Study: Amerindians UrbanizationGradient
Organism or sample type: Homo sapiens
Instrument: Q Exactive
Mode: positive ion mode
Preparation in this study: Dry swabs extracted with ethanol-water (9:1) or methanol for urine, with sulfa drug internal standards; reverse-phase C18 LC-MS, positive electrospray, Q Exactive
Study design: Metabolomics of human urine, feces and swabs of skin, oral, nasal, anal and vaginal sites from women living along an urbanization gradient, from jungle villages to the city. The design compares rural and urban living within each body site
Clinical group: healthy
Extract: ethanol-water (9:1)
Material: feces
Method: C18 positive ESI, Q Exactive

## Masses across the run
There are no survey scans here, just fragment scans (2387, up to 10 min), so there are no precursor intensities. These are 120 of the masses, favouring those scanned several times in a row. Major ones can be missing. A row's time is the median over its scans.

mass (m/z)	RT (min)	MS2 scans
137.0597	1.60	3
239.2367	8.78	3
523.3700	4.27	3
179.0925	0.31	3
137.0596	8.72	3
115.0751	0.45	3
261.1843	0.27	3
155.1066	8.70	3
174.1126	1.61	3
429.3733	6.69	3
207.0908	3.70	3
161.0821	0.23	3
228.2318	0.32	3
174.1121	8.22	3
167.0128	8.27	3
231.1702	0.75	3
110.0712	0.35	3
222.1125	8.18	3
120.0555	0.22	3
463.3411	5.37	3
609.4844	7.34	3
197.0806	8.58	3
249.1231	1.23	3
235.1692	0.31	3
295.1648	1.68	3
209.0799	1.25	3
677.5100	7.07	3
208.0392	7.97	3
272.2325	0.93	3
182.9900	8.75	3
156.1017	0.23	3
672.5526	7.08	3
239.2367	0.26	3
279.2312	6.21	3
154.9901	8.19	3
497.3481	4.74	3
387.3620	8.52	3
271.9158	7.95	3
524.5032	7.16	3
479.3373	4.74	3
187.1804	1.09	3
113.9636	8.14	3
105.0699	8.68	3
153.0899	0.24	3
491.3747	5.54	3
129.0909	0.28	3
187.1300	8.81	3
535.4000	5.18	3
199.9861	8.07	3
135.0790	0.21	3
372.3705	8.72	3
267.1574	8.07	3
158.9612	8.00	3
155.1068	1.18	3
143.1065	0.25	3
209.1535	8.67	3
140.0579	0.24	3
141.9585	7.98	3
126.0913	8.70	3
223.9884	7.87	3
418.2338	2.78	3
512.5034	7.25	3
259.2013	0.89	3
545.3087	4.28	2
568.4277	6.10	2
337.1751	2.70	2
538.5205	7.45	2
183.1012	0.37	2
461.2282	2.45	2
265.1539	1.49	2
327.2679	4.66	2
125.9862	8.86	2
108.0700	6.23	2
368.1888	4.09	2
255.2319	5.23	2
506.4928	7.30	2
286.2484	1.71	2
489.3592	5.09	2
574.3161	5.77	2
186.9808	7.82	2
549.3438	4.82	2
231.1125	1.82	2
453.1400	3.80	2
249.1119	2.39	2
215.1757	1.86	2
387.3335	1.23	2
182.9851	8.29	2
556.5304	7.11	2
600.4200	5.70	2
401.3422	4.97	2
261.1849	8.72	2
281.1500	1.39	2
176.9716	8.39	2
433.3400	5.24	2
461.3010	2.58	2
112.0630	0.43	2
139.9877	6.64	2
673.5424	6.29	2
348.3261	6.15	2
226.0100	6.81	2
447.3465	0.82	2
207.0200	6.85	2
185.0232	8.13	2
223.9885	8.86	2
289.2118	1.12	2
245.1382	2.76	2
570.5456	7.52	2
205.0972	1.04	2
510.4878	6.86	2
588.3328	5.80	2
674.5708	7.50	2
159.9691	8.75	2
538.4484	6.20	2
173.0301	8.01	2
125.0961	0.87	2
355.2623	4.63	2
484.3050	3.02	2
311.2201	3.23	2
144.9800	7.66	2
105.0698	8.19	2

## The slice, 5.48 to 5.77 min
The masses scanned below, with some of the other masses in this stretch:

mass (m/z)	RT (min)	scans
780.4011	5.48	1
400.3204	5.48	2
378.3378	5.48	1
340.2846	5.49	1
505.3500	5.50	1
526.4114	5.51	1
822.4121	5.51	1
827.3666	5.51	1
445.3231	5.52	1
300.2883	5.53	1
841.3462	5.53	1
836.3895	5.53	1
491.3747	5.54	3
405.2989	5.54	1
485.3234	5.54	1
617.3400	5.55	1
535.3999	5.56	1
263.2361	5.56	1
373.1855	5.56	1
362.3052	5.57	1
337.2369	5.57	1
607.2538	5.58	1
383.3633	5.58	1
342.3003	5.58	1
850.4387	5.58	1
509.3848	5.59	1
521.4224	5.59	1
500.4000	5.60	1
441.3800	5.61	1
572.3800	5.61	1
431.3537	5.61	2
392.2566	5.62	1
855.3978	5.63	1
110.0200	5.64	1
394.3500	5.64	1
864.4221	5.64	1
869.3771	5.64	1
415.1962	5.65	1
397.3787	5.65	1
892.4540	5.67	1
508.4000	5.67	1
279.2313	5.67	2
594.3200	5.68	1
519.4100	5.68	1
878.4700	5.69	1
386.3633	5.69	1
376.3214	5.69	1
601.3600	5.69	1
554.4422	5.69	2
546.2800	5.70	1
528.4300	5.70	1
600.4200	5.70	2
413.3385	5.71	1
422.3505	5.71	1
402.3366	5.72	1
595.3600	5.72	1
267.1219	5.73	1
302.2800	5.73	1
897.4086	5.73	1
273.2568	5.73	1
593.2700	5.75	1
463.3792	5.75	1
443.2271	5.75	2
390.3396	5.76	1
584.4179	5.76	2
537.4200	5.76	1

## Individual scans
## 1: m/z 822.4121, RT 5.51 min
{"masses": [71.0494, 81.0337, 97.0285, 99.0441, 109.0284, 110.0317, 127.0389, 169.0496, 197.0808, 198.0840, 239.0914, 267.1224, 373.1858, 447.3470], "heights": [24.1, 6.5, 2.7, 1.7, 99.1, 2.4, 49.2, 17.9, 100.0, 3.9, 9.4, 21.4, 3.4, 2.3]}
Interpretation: C38H64NO18+; most likely C38H60O18 as [M+NH4]+. No structure assigned. Confidence 0.97.

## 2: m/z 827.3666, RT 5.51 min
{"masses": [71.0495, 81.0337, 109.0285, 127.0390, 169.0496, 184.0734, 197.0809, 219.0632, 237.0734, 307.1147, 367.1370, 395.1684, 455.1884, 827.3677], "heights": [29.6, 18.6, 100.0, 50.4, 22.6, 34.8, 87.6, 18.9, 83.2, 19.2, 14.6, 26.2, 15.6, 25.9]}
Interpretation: Appears at about the same time as scan 1, and together they fit one molecule, C38H60O18, as [M+NH4]+ there and [M+Na]+ here. Going by this scan only: Low-mass fragments fit 71.0495 C4H7O+.

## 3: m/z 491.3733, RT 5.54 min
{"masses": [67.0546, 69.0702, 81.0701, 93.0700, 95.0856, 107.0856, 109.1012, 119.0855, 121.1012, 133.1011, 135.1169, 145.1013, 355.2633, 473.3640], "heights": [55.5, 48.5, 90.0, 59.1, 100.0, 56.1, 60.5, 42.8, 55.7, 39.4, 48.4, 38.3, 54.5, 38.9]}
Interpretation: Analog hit: Panaxatriol | CC1(C)CCCC(C)(C2CCC3(C)C2C(O)CC2C4(C)CCC(O)C(C)(C)C4C(O)CC23C)O1 | [M+H-H2O]+ | delta +31.9898 | +O2. That gives C30H51O5+. Most simply two more oxygens, position undetermined. Treat the relationship as a lead only.

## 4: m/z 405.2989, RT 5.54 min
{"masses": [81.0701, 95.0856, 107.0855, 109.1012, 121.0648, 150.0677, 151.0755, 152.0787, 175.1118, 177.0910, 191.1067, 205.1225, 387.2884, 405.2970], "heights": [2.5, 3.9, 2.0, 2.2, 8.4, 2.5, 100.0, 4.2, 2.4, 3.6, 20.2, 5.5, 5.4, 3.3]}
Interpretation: Composition C25H41O4+; not identified further. Confidence 1.00. Likely class: Prenol lipids.

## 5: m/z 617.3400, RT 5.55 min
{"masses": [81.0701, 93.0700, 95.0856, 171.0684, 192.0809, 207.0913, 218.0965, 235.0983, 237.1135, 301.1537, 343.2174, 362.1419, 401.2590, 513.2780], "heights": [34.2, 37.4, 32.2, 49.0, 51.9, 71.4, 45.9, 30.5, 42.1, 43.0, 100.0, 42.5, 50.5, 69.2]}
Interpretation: Low-mass fragments fit 95.0856 C7H11+, 93.0700 C7H9+, 81.0701 C6H9+.

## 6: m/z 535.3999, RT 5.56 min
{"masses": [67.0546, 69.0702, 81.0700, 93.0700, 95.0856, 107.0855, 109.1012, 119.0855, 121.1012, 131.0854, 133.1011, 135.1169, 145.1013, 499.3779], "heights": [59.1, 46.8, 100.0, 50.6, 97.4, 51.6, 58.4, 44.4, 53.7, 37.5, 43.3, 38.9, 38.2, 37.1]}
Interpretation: C32H55O6+; most likely C32H54O6 as [M+H]+. No structure assigned. Confidence 0.73.
Candidates for C32H54O6 [M+H]+, with the chance of each: C=CC=CC(C)C1OC(=O)CCC=CC(C)C(O)CC(O)C=CC(C)C(O)C(C)CC(C)CCC(O)C1C: 21%; C=CC=CC(C)C(O)C(C)C1CCC(C)CC(C)C(O)C(C)C=CC(O)CC(O)C(C)C=CCCC(=O)O1: 3%; not listed: 76%

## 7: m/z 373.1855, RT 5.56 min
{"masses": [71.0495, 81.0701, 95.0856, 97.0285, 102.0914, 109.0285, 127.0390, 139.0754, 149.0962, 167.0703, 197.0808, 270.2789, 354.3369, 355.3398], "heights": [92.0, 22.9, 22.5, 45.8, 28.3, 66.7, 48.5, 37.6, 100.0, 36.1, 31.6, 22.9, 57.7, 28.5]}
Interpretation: Ion formula probably C18H29O8+. Confidence 0.53.

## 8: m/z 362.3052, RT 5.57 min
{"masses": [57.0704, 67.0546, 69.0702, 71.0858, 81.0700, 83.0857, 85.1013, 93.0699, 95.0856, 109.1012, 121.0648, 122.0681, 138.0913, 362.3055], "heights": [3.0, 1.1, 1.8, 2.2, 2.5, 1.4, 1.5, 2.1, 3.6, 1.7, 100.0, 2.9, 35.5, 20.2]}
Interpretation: Composition C23H40NO2+; not identified further. Confidence 1.00.

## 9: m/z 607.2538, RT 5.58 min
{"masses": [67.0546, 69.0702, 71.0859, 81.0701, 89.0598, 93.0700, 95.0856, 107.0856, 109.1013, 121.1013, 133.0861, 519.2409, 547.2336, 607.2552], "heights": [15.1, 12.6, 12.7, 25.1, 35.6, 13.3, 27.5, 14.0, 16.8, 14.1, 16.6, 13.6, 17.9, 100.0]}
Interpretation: Ranked ion formulas (unconfirmed): C34H39O10+ 0.17. Precursor loses C2H4O2 to 547.2336. Low-mass fragments fit 109.1013 C8H13+, 95.0856 C7H11+, 89.0598 C4H9O2+, 81.0701 C6H9+, 67.0546 C5H7+. Possible markers: 89.0598 (polyethylene glycol unit).

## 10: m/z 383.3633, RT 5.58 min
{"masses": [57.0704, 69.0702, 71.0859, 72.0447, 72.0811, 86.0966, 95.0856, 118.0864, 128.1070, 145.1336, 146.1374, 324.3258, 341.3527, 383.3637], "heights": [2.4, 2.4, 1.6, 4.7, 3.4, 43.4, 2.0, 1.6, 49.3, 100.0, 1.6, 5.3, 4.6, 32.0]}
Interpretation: C23H47N2O2+; most likely C23H46N2O2 as [M+H]+. No structure assigned. Confidence 0.99.
Candidates for C23H46N2O2 [M+H]+, with the chance of each: CCCCCCCCCCCCCCCC(=O)NCCCCCNC(C)=O (in silico): 19%; not listed: 81%

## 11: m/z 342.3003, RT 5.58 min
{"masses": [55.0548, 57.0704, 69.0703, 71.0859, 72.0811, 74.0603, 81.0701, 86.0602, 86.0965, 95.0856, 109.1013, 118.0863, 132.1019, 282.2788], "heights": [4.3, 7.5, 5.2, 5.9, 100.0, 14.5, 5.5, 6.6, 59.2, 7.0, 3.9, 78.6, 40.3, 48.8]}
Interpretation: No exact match. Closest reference: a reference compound, CCCCCCCCCCCCCCCC(=O)NC(CCC)C(=O)O ([M+H]+ 356.3159), shifted by -14.0157 (-CH2). Likely C20H39NO3, observed as [M+H]+. Most simply one CH2 fewer (demethylated form or lower homolog), position undetermined. The formula is firmer than the structure.

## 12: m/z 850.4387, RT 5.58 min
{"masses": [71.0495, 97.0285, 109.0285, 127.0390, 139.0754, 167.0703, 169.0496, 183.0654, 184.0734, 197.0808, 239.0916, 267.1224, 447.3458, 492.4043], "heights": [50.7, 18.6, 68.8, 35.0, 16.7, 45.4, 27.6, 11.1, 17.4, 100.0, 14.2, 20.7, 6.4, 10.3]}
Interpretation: C40H68NO18+; most likely C40H64O18 as [M+NH4]+. No structure assigned. This ion alone may not settle the call. Confidence 0.72.

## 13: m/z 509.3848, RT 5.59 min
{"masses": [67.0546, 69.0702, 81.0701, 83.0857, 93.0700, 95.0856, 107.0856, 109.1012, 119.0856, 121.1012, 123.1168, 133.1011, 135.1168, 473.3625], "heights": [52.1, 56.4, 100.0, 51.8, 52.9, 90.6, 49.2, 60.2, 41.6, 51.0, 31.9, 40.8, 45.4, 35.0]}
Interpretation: C30H53O6+; most likely C30H52O6 as [M+H]+. No structure assigned. Confidence 0.95.

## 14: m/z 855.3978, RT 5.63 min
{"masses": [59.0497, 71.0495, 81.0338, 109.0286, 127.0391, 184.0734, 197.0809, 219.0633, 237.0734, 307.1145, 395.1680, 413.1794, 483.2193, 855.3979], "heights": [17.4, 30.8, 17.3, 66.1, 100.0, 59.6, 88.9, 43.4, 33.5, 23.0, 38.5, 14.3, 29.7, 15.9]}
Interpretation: Appears at about the same time as scan 12, and together they fit one molecule, C40H64O18, as [M+NH4]+ there and [M+Na]+ here. From this scan alone: Low-mass fragments fit 81.0338 C5H5O+, 71.0495 C4H7O+, 59.0497 C3H7O+.

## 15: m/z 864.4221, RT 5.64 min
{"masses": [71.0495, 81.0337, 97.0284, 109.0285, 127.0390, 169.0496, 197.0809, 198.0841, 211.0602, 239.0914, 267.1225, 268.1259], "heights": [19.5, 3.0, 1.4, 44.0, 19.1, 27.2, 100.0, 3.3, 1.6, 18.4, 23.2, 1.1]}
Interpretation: Ion formula probably C40H66NO19+. Confidence 0.70.
Candidates for C40H62O19 [M+NH4]+, with the chance of each: Sucrose acetate isobutyrate, CC(=O)OCC1OC(OC2(COC(C)=O)OC(COC(=O)C(C)C)C(OC(=O)C(C)C)C2OC(=O)C(C)C)C(OC(=O)C(C)C)C(OC(=O)C(C)C)C1OC(=O)C(C)C: 48%; CC(=O)OCC1OC(OC2(COC(=O)C(C)C)OC(COC(C)=O)C(OC(=O)C(C)C)C2OC(=O)C(C)C)C(OC(=O)C(C)C)C(OC(=O)C(C)C)C1OC(=O)C(C)C: 4%; not listed: 48%

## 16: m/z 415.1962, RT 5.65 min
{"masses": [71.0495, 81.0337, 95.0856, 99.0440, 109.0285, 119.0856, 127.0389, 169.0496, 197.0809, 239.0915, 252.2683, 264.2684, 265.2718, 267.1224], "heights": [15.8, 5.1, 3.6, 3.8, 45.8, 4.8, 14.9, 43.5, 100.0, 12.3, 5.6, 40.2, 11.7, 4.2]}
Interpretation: Ion formula probably C20H31O9+. Confidence 0.76.

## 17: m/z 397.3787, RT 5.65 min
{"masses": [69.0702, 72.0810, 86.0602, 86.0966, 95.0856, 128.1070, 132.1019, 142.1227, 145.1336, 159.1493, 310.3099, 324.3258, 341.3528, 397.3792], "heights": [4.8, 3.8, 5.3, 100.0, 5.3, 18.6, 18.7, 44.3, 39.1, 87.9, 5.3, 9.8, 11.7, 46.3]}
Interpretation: C24H49N2O2+; most likely C24H48N2O2 as [M+H]+. No structure assigned. Confidence 0.87.
Candidates for C24H48N2O2 [M+H]+, with the chance of each: CCCCCCCCCCCCCCCCC(=O)NCCCCCNC(C)=O (in silico): 12%; not listed: 88%

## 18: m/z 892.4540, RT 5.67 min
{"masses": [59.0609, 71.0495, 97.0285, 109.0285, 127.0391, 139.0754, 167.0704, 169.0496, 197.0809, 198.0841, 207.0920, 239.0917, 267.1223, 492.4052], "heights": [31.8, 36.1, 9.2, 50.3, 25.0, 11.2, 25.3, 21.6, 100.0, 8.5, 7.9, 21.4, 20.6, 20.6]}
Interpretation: Composition C42H70NO19+; not identified further. Confidence 0.98. Likely class: Organooxygen compounds.

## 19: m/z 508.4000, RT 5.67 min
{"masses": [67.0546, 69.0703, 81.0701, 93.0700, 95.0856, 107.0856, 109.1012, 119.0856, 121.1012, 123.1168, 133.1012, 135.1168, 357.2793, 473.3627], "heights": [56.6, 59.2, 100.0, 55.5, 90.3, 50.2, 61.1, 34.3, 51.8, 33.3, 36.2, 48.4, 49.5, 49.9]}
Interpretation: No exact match. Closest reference: alisol A 24-acetate, CC(=O)OC(C(O)CC(C)C1=C2CC(O)C3C4(C)CCC(=O)C(C)(C)C4CCC3(C)C2(C)CC1)C(C)(C)O ([M+NH4]+ 550.4102), shifted by -42.0106 (-C2H2O). That gives C30H50O5 ([M+NH4]+). The scaffold is a hypothesis.

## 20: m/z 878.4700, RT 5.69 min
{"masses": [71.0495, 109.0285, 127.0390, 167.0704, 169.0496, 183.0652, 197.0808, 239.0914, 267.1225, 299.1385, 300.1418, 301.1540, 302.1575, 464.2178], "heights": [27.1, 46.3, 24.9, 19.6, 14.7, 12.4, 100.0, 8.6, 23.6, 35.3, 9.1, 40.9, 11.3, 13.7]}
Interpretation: Ion formula probably C42H72NO18+. Confidence 0.51.

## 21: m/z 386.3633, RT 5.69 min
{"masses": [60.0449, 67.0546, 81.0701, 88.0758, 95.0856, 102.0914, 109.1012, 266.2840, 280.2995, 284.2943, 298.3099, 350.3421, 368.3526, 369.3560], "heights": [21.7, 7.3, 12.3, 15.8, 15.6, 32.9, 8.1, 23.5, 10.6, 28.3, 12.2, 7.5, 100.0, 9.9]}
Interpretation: Likely the lipid Cer 23:0;O2 (C23H47NO3, [M+H]+). Confidence 0.77.

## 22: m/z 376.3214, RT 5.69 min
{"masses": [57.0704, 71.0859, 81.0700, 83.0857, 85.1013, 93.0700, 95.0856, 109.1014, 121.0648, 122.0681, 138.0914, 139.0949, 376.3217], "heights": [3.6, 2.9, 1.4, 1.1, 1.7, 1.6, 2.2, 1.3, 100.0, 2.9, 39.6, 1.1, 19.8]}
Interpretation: Level 2: C24H41NO2 | [M+H]+ | CCCCCCCCCCCCCCCC(=O)NCCc1ccc(O)cc1 The spectrum does not place double bonds or branches.

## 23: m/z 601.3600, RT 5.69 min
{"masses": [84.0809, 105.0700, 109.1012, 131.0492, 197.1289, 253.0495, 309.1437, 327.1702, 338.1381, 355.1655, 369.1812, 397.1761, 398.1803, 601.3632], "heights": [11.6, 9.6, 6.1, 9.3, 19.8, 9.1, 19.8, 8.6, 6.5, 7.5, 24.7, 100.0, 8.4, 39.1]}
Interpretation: Ion formula probably C32H49N4O7+. Confidence 0.55.

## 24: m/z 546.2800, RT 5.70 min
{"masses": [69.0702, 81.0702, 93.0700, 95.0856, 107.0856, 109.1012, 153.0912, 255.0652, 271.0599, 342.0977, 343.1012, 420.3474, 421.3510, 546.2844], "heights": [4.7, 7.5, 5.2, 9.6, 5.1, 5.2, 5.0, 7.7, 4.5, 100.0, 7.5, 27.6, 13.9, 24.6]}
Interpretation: Low-mass fragments fit 109.1012 C8H13+, 107.0856 C8H11+, 95.0856 C7H11+, 93.0700 C7H9+, 81.0702 C6H9+.

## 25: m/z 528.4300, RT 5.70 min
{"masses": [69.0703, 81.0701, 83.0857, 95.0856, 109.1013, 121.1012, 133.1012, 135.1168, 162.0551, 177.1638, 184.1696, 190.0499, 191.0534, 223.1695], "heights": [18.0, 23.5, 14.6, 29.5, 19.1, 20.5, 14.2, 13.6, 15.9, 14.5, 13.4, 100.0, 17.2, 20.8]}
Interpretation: Low-mass fragments fit 109.1013 C8H13+, 95.0856 C7H11+, 83.0857 C6H11+, 81.0701 C6H9+, 69.0703 C5H9+.

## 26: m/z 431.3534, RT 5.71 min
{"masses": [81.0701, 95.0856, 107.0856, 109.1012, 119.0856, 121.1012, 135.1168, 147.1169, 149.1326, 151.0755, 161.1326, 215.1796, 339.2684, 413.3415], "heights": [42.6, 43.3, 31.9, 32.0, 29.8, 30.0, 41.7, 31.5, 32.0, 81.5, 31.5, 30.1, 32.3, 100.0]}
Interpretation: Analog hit: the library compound | CCOC(=O)CCC(C)C1CCC2C3CCC4CC(O)CCC4(C)C3CC(O)C12C | [M+H-H2O]+ | delta +28.0313 | +C2H4. That gives C28H47O3+. The formula is firmer than the structure.

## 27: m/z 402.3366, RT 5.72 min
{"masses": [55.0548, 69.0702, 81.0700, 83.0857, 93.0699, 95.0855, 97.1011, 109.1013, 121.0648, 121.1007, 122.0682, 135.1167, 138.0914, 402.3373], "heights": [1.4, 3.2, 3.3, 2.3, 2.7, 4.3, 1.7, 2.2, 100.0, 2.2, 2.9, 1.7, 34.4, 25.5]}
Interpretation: C26H44NO2+; most likely C26H43NO2 as [M+H]+. No structure assigned. Confidence 0.94. Likely class: Phenols.

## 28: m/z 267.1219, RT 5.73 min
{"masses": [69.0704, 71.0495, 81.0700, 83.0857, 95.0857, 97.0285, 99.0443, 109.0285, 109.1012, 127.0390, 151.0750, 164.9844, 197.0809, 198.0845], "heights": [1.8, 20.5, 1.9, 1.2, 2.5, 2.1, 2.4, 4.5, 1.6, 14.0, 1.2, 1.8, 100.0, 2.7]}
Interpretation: C14H19O5+; most likely C14H18O5 as [M+H]+. No structure assigned. Confidence 0.88.

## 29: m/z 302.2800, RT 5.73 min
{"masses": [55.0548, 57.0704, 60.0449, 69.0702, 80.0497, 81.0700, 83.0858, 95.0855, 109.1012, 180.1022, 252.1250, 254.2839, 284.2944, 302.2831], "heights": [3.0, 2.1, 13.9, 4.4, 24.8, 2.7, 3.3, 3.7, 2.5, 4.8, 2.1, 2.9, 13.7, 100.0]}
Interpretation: Low-mass fragments fit 95.0855 C7H11+, 83.0858 C6H11+, 80.0497 C5H6N+, 69.0702 C5H9+, 60.0449 C2H6NO+.

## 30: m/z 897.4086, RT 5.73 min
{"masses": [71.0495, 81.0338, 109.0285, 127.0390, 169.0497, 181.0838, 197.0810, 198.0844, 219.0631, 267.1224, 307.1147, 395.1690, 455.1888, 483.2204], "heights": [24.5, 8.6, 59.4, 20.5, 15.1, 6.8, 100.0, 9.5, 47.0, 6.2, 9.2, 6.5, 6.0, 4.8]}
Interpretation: Ion formula probably C42H66NaO19+. Confidence 0.51.

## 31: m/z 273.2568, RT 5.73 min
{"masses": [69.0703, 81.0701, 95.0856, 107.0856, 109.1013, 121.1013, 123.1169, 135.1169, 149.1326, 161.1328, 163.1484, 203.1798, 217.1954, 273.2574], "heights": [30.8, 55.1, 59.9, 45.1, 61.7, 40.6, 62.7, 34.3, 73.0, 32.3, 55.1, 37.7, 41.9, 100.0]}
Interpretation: Composition C20H33+; not identified further. Confidence 1.00.

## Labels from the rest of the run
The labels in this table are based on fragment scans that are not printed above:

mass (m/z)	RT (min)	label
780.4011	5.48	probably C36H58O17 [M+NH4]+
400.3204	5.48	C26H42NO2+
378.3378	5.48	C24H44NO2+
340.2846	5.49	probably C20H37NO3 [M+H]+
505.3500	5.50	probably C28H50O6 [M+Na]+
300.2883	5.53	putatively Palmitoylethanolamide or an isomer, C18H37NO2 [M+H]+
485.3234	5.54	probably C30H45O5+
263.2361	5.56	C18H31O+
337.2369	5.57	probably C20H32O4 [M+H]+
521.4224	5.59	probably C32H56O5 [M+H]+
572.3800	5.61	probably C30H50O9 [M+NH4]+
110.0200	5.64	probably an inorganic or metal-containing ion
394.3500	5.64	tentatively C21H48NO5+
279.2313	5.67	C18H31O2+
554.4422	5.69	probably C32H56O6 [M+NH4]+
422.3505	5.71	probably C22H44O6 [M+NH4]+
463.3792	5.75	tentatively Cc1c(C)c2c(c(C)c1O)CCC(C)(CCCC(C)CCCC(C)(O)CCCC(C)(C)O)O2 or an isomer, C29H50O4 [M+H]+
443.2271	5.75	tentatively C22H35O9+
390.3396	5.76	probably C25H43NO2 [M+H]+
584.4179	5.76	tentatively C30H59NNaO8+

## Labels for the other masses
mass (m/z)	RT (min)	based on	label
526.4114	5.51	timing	probably [M+NH4]+ of the molecule that gives 509.3848 (C30H52O6)
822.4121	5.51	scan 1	probably C38H60O18 [M+NH4]+
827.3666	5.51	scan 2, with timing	probably [M+Na]+ of the molecule that gives 822.4121 (C38H60O18)
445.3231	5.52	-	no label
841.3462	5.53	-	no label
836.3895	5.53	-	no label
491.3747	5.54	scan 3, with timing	probably [M+H-H2O]+ of the molecule that gives 509.3848 (C30H52O6)
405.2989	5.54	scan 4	C25H41O4+
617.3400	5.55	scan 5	no label
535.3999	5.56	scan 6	probably C32H54O6 [M+H]+
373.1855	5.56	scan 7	tentatively C18H29O8+
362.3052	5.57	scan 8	C23H40NO2+
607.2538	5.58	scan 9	no label
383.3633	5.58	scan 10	probably C23H46N2O2 [M+H]+
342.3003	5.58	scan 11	probably C20H39NO3 [M+H]+
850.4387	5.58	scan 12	probably C40H64O18 [M+NH4]+
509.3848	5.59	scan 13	probably C30H52O6 [M+H]+
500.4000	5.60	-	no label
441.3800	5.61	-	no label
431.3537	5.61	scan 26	C28H47O3+
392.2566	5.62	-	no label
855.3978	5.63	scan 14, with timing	probably [M+Na]+ of the molecule that gives 850.4387 (C40H64O18)
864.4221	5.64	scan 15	tentatively C40H66NO19+
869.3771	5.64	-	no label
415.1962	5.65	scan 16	tentatively C20H31O9+
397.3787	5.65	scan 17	probably C24H48N2O2 [M+H]+
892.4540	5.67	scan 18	C42H70NO19+
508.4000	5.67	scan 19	probably C30H50O5 [M+NH4]+
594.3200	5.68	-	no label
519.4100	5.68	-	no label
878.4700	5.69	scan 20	tentatively C42H72NO18+
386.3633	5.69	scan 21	likely Cer 23:0;O2, C23H47NO3 [M+H]+
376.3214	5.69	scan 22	putatively CCCCCCCCCCCCCCCC(=O)NCCc1ccc(O)cc1 or an isomer, C24H41NO2 [M+H]+
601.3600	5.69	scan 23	tentatively C32H49N4O7+
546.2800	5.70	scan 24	no label
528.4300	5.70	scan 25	no label
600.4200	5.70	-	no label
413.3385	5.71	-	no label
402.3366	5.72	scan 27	probably C26H43NO2 [M+H]+
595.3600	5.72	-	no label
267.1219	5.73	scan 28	probably C14H18O5 [M+H]+
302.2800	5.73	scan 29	no label
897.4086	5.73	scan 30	tentatively C42H66NaO19+
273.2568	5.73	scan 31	C20H33+
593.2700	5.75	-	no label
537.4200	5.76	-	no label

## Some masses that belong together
- At 5.51 min, 2 masses probably come from one molecule, C38H60O18: 822.4121 [M+NH4]+ and 827.3666 [M+Na]+.
- At 5.58 min, 2 masses probably come from one molecule, C40H64O18: 850.4387 [M+NH4]+ and 855.3978 [M+Na]+.
- At 5.59 min, 3 masses probably come from one molecule, C30H52O6: 509.3848 [M+H]+, 526.4114 [M+NH4]+ and 491.3747 [M+H-H2O]+.